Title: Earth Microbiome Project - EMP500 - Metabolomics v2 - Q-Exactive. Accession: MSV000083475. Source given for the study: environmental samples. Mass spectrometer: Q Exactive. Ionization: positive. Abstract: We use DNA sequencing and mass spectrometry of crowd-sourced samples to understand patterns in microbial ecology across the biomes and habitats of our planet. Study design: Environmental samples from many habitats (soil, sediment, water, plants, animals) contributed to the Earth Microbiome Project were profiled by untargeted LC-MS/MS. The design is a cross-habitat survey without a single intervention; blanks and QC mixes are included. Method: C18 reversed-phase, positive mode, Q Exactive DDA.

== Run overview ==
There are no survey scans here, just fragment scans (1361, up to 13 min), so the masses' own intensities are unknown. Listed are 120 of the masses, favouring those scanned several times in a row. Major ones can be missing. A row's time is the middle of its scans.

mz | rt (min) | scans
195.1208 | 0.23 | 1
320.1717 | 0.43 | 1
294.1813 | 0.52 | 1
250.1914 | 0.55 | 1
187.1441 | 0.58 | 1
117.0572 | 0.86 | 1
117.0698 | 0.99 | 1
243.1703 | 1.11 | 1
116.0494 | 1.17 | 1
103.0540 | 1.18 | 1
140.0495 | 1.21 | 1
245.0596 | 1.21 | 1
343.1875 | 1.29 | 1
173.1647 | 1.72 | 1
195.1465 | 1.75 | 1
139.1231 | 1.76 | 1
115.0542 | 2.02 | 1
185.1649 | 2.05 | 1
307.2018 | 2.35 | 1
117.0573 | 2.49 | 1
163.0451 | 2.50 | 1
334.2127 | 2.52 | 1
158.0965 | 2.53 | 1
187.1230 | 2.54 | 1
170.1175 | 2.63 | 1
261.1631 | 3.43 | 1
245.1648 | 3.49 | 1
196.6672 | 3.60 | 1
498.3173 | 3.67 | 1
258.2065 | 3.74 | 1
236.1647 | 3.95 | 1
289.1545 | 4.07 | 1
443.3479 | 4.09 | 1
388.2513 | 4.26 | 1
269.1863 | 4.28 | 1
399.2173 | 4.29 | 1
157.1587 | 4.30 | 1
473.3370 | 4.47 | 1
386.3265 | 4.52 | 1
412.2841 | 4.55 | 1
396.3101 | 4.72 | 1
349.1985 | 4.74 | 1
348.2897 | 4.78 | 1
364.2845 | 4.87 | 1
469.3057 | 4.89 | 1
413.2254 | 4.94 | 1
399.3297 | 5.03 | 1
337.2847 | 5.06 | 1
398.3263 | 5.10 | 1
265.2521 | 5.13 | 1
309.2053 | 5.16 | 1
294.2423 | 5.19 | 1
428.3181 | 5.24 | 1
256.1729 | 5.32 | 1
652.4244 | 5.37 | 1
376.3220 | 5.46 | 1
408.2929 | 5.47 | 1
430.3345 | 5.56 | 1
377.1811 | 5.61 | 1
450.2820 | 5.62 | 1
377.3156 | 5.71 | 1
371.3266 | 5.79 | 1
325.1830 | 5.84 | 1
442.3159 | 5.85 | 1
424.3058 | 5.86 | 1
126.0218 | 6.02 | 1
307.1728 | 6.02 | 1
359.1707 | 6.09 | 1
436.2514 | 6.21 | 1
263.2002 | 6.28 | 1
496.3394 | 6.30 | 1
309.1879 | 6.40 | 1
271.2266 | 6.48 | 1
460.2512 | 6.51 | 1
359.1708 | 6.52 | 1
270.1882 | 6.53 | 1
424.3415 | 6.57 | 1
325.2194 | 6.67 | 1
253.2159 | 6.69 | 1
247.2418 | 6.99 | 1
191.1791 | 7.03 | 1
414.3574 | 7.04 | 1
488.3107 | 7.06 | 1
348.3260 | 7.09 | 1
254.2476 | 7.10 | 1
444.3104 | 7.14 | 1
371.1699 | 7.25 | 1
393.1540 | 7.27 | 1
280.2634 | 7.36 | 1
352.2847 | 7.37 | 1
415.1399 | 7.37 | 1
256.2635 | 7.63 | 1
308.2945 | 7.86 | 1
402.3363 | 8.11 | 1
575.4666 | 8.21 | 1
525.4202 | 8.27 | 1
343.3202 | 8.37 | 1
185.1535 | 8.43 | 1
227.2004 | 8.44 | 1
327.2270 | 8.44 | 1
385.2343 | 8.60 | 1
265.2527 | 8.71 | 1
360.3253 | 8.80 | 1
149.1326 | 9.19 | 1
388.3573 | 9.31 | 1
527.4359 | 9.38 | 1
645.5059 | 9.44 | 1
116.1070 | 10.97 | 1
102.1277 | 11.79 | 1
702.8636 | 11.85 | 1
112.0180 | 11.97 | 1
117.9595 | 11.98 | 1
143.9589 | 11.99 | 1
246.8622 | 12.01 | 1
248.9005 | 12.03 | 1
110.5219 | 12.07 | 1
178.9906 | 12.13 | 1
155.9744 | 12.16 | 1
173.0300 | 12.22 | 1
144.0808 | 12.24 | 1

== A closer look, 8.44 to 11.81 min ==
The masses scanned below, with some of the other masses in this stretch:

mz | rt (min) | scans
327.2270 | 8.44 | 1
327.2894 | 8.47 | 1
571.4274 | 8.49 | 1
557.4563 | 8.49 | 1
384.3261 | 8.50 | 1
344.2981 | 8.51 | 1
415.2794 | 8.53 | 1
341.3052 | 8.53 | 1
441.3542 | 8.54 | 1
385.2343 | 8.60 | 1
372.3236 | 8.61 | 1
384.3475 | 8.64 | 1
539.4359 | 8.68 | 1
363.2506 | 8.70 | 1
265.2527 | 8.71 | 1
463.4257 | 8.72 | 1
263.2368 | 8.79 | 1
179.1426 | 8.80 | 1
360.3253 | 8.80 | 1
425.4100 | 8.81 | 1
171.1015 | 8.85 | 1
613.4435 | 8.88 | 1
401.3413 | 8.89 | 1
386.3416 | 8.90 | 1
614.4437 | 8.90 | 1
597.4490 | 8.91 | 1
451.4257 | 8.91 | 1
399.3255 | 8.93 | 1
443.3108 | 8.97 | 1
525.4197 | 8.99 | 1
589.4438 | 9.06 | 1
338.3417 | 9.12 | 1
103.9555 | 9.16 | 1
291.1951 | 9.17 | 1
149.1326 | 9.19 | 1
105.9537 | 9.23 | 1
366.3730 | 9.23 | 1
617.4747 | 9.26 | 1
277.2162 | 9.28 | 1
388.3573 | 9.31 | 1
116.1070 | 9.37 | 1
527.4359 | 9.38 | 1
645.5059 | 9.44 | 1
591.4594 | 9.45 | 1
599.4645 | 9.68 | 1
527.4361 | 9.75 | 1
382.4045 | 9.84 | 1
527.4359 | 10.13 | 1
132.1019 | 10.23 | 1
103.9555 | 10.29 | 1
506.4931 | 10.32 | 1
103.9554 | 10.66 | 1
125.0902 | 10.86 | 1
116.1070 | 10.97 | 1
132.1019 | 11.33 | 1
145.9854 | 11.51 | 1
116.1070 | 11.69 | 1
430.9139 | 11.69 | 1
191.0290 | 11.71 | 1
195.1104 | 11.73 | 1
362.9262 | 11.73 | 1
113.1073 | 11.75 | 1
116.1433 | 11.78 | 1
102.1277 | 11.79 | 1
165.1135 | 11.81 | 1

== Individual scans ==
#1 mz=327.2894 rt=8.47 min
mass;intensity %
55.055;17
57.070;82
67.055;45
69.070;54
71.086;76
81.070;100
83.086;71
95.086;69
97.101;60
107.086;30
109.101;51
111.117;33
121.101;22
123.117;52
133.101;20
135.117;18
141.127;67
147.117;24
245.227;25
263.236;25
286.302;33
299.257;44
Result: C20H39O3+; most likely C20H38O3 as [M+H]+. No structure assigned. Estimated probability 0.96.
Structure candidates for C20H38O3 [M+H]+, most likely first:
  ethyl 10-oxooctadecanoate, CCCCCCCCC(=O)CCCCCCCCC(=O)OCC (0.24)
  something else (0.76)
Assigned peaks:
  m/z 55.055 C4H7+
  m/z 57.070 C4H9+
  m/z 67.055 C5H7+
  m/z 69.070 C5H9+
  m/z 71.086 C5H11+
  m/z 81.070 C6H9+
  m/z 83.086 C6H11+
  m/z 95.086 C7H11+
  m/z 97.101 C7H13+
  m/z 107.086 C8H11+
  m/z 109.101 C8H13+
  m/z 111.117 C8H15+
  m/z 121.101 C9H13+
  m/z 123.117 C9H15+
  m/z 133.101 C10H13+
  m/z 135.117 C10H15+
  m/z 141.127 C9H17O+
  m/z 147.117 C11H15+
  m/z 245.227 C18H29+
  m/z 263.236 C18H31O+

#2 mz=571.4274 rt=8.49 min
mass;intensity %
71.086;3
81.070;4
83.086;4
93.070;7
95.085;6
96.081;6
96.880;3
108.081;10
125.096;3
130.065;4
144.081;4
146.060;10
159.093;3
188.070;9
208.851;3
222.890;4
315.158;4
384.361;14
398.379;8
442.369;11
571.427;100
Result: Fragments with one fitting formula: 130.065 C9H8N+, 125.096 C8H13O+, 108.081 C7H10N+, 96.081 C6H10N+, 95.085 C7H11+, 93.070 C7H9+, 83.086 C6H11+, 81.070 C6H9+, 71.086 C5H11+. Possible markers: 130.065 (indole methylene).

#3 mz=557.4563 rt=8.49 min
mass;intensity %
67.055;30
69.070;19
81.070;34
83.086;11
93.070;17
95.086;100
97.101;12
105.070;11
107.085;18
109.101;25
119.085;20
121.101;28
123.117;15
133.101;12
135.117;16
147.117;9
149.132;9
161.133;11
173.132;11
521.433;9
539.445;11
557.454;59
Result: Ion formula C36H61O4+; adduct and structure open. Estimated probability 1.00. Likely class: Fatty Acyls.
Assigned peaks:
  m/z 67.055 C5H7+
  m/z 69.070 C5H9+
  m/z 81.070 C6H9+
  m/z 83.086 C6H11+
  m/z 93.070 C7H9+
  m/z 95.086 C7H11+
  m/z 97.101 C7H13+
  m/z 105.070 C8H9+
  m/z 107.085 C8H11+
  m/z 109.101 C8H13+
  m/z 119.085 C9H11+
  m/z 121.101 C9H13+
  m/z 123.117 C9H15+
  m/z 133.101 C10H13+
  m/z 135.117 C10H15+
  m/z 147.117 C11H15+
  m/z 149.132 C11H17+
  m/z 161.133 C12H17+
  m/z 173.132 C13H17+
  m/z 539.445 C36H59O3+ (H2O lost)
  m/z 557.454 C36H61O4+ precursor

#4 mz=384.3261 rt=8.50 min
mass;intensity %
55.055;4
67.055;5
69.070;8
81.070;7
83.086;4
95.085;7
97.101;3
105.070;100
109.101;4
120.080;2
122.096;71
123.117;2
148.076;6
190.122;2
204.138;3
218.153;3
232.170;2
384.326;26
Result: C26H42NO+; most likely C26H41NO as [M+H]+. No structure assigned. Estimated probability 0.74. Likely class: Fatty Acyls.
Assigned peaks:
  m/z 55.055 C4H7+
  m/z 67.055 C5H7+
  m/z 69.070 C5H9+
  m/z 81.070 C6H9+
  m/z 83.086 C6H11+
  m/z 95.085 C7H11+
  m/z 105.070 C8H9+
  m/z 109.101 C8H13+
  m/z 122.096 C8H12N+
  m/z 148.076 C9H10NO+
  m/z 384.326 C26H42NO+ precursor

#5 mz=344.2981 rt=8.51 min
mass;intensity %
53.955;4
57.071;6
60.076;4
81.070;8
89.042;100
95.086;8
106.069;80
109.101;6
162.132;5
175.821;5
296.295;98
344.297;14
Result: C20H42NOS+; most likely C20H41NOS as [M+H]+. No structure assigned. Estimated probability 0.99. Likely class: Fatty Acyls.
Structure candidates for C20H41NOS [M+H]+, most likely first:
  CCCCCCCCCCCCCCCC(=O)NCCCSC (in silico) (0.20)
  something else (0.80)
Assigned peaks:
  m/z 57.071 C4H9+
  m/z 81.070 C6H9+
  m/z 89.042 C4H9S+
  m/z 95.086 C7H11+
  m/z 106.069 C4H12NS+
  m/z 109.101 C8H13+
  m/z 162.132 C8H20NS+
  m/z 296.295 C19H38NO+ (CH4S lost)
  m/z 344.297 C20H42NOS+ precursor

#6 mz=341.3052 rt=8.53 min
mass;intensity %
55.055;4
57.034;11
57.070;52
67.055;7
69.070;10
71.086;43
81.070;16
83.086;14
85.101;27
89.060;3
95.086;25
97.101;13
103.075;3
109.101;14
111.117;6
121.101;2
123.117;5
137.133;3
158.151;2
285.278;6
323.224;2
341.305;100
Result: Ion formula C21H41O3+; adduct and structure open. Estimated probability 1.00. Likely class: Glycerolipids.
Assigned peaks:
  m/z 55.055 C4H7+
  m/z 57.034 C3H5O+
  m/z 57.070 C4H9+
  m/z 67.055 C5H7+
  m/z 69.070 C5H9+
  m/z 71.086 C5H11+
  m/z 81.070 C6H9+
  m/z 83.086 C6H11+
  m/z 85.101 C6H13+
  m/z 95.086 C7H11+
  m/z 97.101 C7H13+
  m/z 103.075 C5H11O2+
  m/z 109.101 C8H13+
  m/z 111.117 C8H15+
  m/z 123.117 C9H15+
  m/z 137.133 C10H17+
  m/z 285.278 C18H37O2+ (C3H4O lost)
  m/z 341.305 C21H41O3+ precursor

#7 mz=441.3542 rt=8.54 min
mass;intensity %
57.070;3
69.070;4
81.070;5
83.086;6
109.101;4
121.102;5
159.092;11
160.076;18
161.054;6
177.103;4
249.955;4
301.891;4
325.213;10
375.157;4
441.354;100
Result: Fragments with one fitting formula: 159.092 C10H11N2+, 121.102 C9H13+, 109.101 C8H13+, 83.086 C6H11+, 81.070 C6H9+, 57.070 C4H9+. Possible markers: 159.092 (tryptophan immonium).

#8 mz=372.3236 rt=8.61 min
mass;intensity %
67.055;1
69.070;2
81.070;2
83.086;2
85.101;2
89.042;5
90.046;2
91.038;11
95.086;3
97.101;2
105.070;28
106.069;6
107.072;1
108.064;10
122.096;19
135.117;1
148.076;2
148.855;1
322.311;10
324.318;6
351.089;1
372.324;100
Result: Likely the lipid FA 18:2 amide of isoamylamine (C23H43NO, [M+Na]+). Another ion of the same compound would help confirm this. Estimated probability 0.71.
Assigned peaks:
  m/z 67.055 C5H7+
  m/z 69.070 C5H9+
  m/z 81.070 C6H9+
  m/z 83.086 C6H11+
  m/z 85.101 C6H13+
  m/z 95.086 C7H11+
  m/z 97.101 C7H13+
  m/z 105.070 C8H9+
  m/z 122.096 C8H12N+
  m/z 135.117 C10H15+
  m/z 322.311 C21H40NO+ (C2H3Na lost)
  m/z 372.324 C23H43NNaO+ precursor

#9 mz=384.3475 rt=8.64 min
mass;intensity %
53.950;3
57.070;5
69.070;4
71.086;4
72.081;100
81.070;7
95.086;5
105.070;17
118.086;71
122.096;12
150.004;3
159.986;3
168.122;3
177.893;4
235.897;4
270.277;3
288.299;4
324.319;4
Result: Ion formula C23H46NO3+; adduct and structure open. Estimated probability 1.00.
Structure candidates for C23H45NO3 [M+H]+, most likely first:
  N-Stearoyl valine, CCCCCCCCCCCCCCCCCC(=O)NC(C(=O)O)C(C)C (0.07)
  2-(octadecanoylamino)pentanoic acid, CCCCCCCCCCCCCCCCCC(=O)NC(CCC)C(=O)O (0.07)
  something else (0.86)
Assigned peaks:
  m/z 57.070 C4H9+
  m/z 69.070 C5H9+
  m/z 71.086 C5H11+
  m/z 72.081 C4H10N+
  m/z 81.070 C6H9+
  m/z 95.086 C7H11+
  m/z 105.070 C8H9+
  m/z 118.086 C5H12NO2+
  m/z 122.096 C8H12N+

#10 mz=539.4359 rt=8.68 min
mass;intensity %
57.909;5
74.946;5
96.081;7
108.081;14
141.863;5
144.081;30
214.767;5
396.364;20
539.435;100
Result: Ion formula probably C38H55N2+. Estimated probability 0.72.
Assigned peaks:
  m/z 96.081 C6H10N+
  m/z 108.081 C7H10N+
  m/z 144.081 C10H10N+
  m/z 396.364 C28H46N+
  m/z 539.435 C38H55N2+ precursor

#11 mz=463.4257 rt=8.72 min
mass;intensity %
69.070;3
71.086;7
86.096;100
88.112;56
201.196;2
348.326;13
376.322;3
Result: Ion formula C29H55N2O2+; adduct and structure open. Estimated probability 0.97. Likely class: Carboxylic acids and derivatives.
Assigned peaks:
  m/z 71.086 C5H11+
  m/z 86.096 C5H12N+
  m/z 88.112 C5H14N+
  m/z 348.326 C23H42NO+

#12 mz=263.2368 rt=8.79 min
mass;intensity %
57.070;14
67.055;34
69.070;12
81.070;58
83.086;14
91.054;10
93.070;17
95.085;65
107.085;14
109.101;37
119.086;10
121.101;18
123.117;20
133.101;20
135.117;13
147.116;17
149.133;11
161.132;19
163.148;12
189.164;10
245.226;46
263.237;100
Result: Ion formula C18H31O+; adduct and structure open. Estimated probability 1.00. Likely class: Fatty Acyls.
Assigned peaks:
  m/z 57.070 C4H9+
  m/z 67.055 C5H7+
  m/z 69.070 C5H9+
  m/z 81.070 C6H9+
  m/z 83.086 C6H11+
  m/z 91.054 C7H7+
  m/z 93.070 C7H9+
  m/z 95.085 C7H11+
  m/z 107.085 C8H11+
  m/z 109.101 C8H13+
  m/z 119.086 C9H11+
  m/z 121.101 C9H13+
  m/z 123.117 C9H15+
  m/z 133.101 C10H13+
  m/z 135.117 C10H15+
  m/z 147.116 C11H15+
  m/z 149.133 C11H17+
  m/z 161.132 C12H17+
  m/z 163.148 C12H19+
  m/z 189.164 C14H21+ (C4H10O lost)
  m/z 245.226 C18H29+ (H2O lost)
  m/z 263.237 C18H31O+ precursor

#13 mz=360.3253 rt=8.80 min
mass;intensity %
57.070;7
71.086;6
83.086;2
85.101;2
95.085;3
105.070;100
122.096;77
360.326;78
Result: C24H42NO+; most likely C24H41NO as [M+H]+. No structure assigned. Estimated probability 0.99. Likely class: Fatty Acyls.
Assigned peaks:
  m/z 57.070 C4H9+
  m/z 71.086 C5H11+
  m/z 105.070 C8H9+
  m/z 122.096 C8H12N+
  m/z 360.326 C24H42NO+ precursor

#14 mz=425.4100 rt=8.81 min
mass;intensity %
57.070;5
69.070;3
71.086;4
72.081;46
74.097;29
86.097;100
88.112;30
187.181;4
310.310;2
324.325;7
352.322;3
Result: Ion formula probably C26H53N2O2+. Estimated probability 0.56.
Assigned peaks:
  m/z 57.070 C4H9+
  m/z 72.081 C4H10N+
  m/z 74.097 C4H12N+
  m/z 86.097 C5H12N+
  m/z 88.112 C5H14N+

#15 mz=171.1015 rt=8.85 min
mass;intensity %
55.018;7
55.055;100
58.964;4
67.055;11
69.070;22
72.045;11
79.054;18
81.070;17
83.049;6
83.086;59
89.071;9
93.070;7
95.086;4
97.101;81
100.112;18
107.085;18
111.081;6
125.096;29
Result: Ion formula C9H15O3+; adduct and structure open. Estimated probability 1.00. Likely class: Lactones.
Assigned peaks:
  m/z 55.018 C3H3O+
  m/z 55.055 C4H7+
  m/z 67.055 C5H7+
  m/z 69.070 C5H9+
  m/z 79.054 C6H7+ (C3H8O3 lost)
  m/z 81.070 C6H9+ (C3H6O3 lost)
  m/z 83.049 C5H7O+ (C4H8O2 lost)
  m/z 83.086 C6H11+ (C3H4O3 lost)
  m/z 93.070 C7H9+ (C2H6O3 lost)
  m/z 95.086 C7H11+ (C2H4O3 lost)
  m/z 97.101 C7H13+ (C2H2O3 lost)
  m/z 107.085 C8H11+ (CH2O2 + H2O lost)
  m/z 111.081 C7H11O+ (C2H4O2 lost)
  m/z 125.096 C8H13O+ (CH2O2 lost)

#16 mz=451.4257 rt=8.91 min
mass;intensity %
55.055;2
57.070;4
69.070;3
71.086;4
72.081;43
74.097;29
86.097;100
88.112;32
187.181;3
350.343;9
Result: Ion formula probably C28H55N2O2+. Estimated probability 0.76.
Assigned peaks:
  m/z 71.086 C5H11+
  m/z 72.081 C4H10N+
  m/z 74.097 C4H12N+
  m/z 86.097 C5H12N+
  m/z 88.112 C5H14N+
  m/z 350.343 C23H44NO+

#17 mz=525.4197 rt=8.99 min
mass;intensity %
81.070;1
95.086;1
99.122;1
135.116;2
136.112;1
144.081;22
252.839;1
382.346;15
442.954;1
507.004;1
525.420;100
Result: Ion formula probably C37H53N2+. Estimated probability 0.50.
Structure candidates for C37H53N2 [M]+, most likely first:
  CCCCCCCN1C(=CC=CC2=[N+](CCCCCCC)c3ccccc3C2(C)C)C(C)(C)c2ccccc21 (0.42)
  something else (0.58)
Assigned peaks:
  m/z 81.070 C6H9+
  m/z 95.086 C7H11+
  m/z 135.116 C10H15+
  m/z 136.112 C9H14N+
  m/z 144.081 C10H10N+
  m/z 382.346 C27H44N+
  m/z 525.420 C37H53N2+ precursor

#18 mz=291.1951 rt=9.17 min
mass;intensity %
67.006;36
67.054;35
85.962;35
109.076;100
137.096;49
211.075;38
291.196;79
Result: Ion formula C18H27O3+; adduct and structure open. This scan alone may not settle the call.

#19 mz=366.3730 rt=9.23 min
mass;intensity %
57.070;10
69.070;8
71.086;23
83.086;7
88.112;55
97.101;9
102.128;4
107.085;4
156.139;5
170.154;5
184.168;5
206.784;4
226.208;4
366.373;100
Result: C24H48NO+; most likely C24H47NO as [M+H]+. No structure assigned. Estimated probability 0.91. Likely class: Fatty Acyls.
Structure candidates for C24H47NO [M+H]+, most likely first:
  amylamine-C19:1, CCCCCCCCC=CCCCCCCCCC(=O)NCCCCC (0.28)
  something else (0.72)
Assigned peaks:
  m/z 57.070 C4H9+
  m/z 69.070 C5H9+
  m/z 71.086 C5H11+
  m/z 83.086 C6H11+
  m/z 88.112 C5H14N+
  m/z 97.101 C7H13+
  m/z 102.128 C6H16N+
  m/z 107.085 C8H11+
  m/z 156.139 C9H18NO+
  m/z 170.154 C10H20NO+
  m/z 366.373 C24H48NO+ precursor

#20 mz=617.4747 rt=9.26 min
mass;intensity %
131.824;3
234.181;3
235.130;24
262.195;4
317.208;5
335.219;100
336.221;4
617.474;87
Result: C36H66NaO6+; most likely C36H66O6 as [M+Na]+. No structure assigned. Estimated probability 0.90. Likely class: Fatty Acyls.
Assigned peaks:
  m/z 235.130 C12H20NaO3+
  m/z 317.208 C18H30NaO3+
  m/z 335.219 C18H32NaO4+
  m/z 617.474 C36H66NaO6+ precursor

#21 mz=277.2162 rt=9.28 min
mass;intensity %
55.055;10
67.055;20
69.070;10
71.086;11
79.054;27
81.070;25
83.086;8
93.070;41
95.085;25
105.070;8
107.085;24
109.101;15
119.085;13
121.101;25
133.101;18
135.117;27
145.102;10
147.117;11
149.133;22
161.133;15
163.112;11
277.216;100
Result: [M+H-H2O]+ of FA 18:3;O, C18H30O3; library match, given at the level the spectrum supports. Only the carbons, unsaturation and extra oxygens of the chain are known. Compound class: fatty acid.
Assigned peaks:
  m/z 55.055 C4H7+
  m/z 67.055 C5H7+
  m/z 69.070 C5H9+
  m/z 79.054 C6H7+
  m/z 81.070 C6H9+
  m/z 83.086 C6H11+
  m/z 93.070 C7H9+
  m/z 95.085 C7H11+
  m/z 105.070 C8H9+
  m/z 107.085 C8H11+
  m/z 109.101 C8H13+
  m/z 119.085 C9H11+
  m/z 121.101 C9H13+
  m/z 133.101 C10H13+
  m/z 135.117 C10H15+
  m/z 145.102 C11H13+
  m/z 147.117 C11H15+
  m/z 149.133 C11H17+
  m/z 161.133 C12H17+
  m/z 163.112 C11H15O+
  m/z 277.216 C18H29O2+ precursor

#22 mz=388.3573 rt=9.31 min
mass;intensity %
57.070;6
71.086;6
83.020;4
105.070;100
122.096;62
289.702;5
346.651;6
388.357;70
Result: [M+H]+ of C26H45NO; a weak lead is N-(2-phenylethyl)octadecanamide, CCCCCCCCCCCCCCCCCC(=O)NCCc1ccccc1 or something close to it. The candidate was generated in silico. Estimated probability 0.68. Likely class: Fatty Acyls.
Assigned peaks:
  m/z 57.070 C4H9+
  m/z 71.086 C5H11+
  m/z 105.070 C8H9+
  m/z 122.096 C8H12N+
  m/z 388.357 C26H46NO+ precursor

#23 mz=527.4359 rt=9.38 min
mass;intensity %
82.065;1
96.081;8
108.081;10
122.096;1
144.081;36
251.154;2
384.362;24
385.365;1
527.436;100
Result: Ion formula C37H55N2+; adduct and structure open. Estimated probability 0.98. Likely class: Steroids and steroid derivatives.
Assigned peaks:
  m/z 96.081 C6H10N+
  m/z 108.081 C7H10N+
  m/z 144.081 C10H10N+
  m/z 251.154 C17H19N2+
  m/z 384.362 C27H46N+
  m/z 527.436 C37H55N2+ precursor

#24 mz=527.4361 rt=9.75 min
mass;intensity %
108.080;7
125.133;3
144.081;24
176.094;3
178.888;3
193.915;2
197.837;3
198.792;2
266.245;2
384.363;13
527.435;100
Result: Ion formula C37H55N2+; adduct and structure open. Estimated probability 0.98. Likely class: Steroids and steroid derivatives.
Assigned peaks:
  m/z 108.080 C7H10N+
  m/z 125.133 C9H17+
  m/z 144.081 C10H10N+
  m/z 384.363 C27H46N+
  m/z 527.435 C37H55N2+ precursor

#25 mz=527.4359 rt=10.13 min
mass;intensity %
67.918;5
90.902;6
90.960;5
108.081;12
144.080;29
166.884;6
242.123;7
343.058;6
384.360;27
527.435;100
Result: Fragments with one fitting formula: 144.080 C10H10N+, 108.081 C7H10N+.

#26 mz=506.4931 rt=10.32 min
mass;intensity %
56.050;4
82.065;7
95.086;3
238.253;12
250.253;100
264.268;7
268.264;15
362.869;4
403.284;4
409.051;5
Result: Ion formula C33H64NO2+; adduct and structure open. Estimated probability 1.00. Likely class: Sphingolipids.
Assigned peaks:
  m/z 82.065 C5H8N+
  m/z 238.253 C16H32N+
  m/z 250.253 C17H32N+
  m/z 264.268 C18H34N+
  m/z 268.264 C17H34NO+

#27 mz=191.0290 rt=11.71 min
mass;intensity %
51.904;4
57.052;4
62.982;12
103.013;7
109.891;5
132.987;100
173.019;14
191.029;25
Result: Likely inorganic or metal-containing ion. Estimated probability 0.80.

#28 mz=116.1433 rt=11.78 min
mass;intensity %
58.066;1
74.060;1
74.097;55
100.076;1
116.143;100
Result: C7H18N+; most likely C7H17N as [M+H]+. No structure assigned. Estimated probability 0.96. Likely class: Organonitrogen compounds.
Assigned peaks:
  m/z 74.097 C4H12N+ (C3H6 lost)
  m/z 116.143 C7H18N+ precursor

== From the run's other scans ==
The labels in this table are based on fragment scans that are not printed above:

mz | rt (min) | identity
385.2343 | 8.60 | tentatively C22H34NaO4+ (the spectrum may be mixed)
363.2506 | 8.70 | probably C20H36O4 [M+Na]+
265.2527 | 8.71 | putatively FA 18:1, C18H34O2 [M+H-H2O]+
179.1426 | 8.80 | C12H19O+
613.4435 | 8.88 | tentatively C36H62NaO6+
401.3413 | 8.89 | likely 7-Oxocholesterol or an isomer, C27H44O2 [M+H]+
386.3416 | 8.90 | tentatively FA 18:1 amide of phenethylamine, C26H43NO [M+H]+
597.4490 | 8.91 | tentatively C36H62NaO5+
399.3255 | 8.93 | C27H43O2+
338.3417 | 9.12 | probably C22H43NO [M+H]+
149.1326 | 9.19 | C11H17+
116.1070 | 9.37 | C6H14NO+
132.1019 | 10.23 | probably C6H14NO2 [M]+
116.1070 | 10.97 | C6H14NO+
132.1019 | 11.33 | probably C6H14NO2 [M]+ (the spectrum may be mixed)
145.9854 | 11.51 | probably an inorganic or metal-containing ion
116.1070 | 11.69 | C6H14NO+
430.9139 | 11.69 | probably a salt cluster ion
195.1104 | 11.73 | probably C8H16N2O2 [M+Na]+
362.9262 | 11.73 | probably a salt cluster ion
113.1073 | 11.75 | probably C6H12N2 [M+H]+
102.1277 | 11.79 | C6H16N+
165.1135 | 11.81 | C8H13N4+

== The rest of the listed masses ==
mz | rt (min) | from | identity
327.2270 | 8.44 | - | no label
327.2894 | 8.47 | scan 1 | probably C20H38O3 [M+H]+
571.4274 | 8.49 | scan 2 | no label
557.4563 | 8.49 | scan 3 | C36H61O4+
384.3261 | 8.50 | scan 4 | probably C26H41NO [M+H]+
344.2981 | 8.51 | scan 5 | probably C20H41NOS [M+H]+
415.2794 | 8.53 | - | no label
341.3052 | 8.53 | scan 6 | C21H41O3+
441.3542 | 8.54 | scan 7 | no label
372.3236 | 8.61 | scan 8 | likely FA 18:2 amide of isoamylamine, C23H43NO [M+Na]+
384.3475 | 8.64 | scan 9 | C23H46NO3+
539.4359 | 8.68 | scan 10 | tentatively C38H55N2+
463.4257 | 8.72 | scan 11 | C29H55N2O2+
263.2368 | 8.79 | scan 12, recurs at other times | C18H31O+ (perhaps background, or a peak's tail)
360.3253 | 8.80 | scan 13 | probably C24H41NO [M+H]+
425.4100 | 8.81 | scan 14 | tentatively C26H53N2O2+
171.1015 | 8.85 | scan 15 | C9H15O3+
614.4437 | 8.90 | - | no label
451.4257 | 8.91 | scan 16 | tentatively C28H55N2O2+
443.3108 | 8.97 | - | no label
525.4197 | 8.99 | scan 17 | tentatively C37H53N2+
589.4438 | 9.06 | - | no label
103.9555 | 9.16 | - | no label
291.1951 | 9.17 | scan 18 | probably C18H27O3+
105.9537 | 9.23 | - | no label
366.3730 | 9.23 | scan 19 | probably C24H47NO [M+H]+
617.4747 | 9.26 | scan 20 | probably C36H66O6 [M+Na]+
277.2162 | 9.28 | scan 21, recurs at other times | putatively FA 18:3;O, C18H30O3 [M+H-H2O]+ (perhaps background, or a peak's tail)
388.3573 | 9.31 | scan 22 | tentatively N-(2-phenylethyl)octadecanamide or an isomer, C26H45NO [M+H]+
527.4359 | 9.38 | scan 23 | C37H55N2+
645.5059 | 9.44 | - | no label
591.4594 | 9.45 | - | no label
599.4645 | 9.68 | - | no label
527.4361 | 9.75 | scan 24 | C37H55N2+
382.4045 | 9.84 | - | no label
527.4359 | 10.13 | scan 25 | no label
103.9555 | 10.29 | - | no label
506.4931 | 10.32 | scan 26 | C33H64NO2+
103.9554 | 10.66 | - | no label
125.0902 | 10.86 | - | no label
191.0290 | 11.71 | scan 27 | probably an inorganic or metal-containing ion
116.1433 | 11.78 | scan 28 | probably C7H17N [M+H]+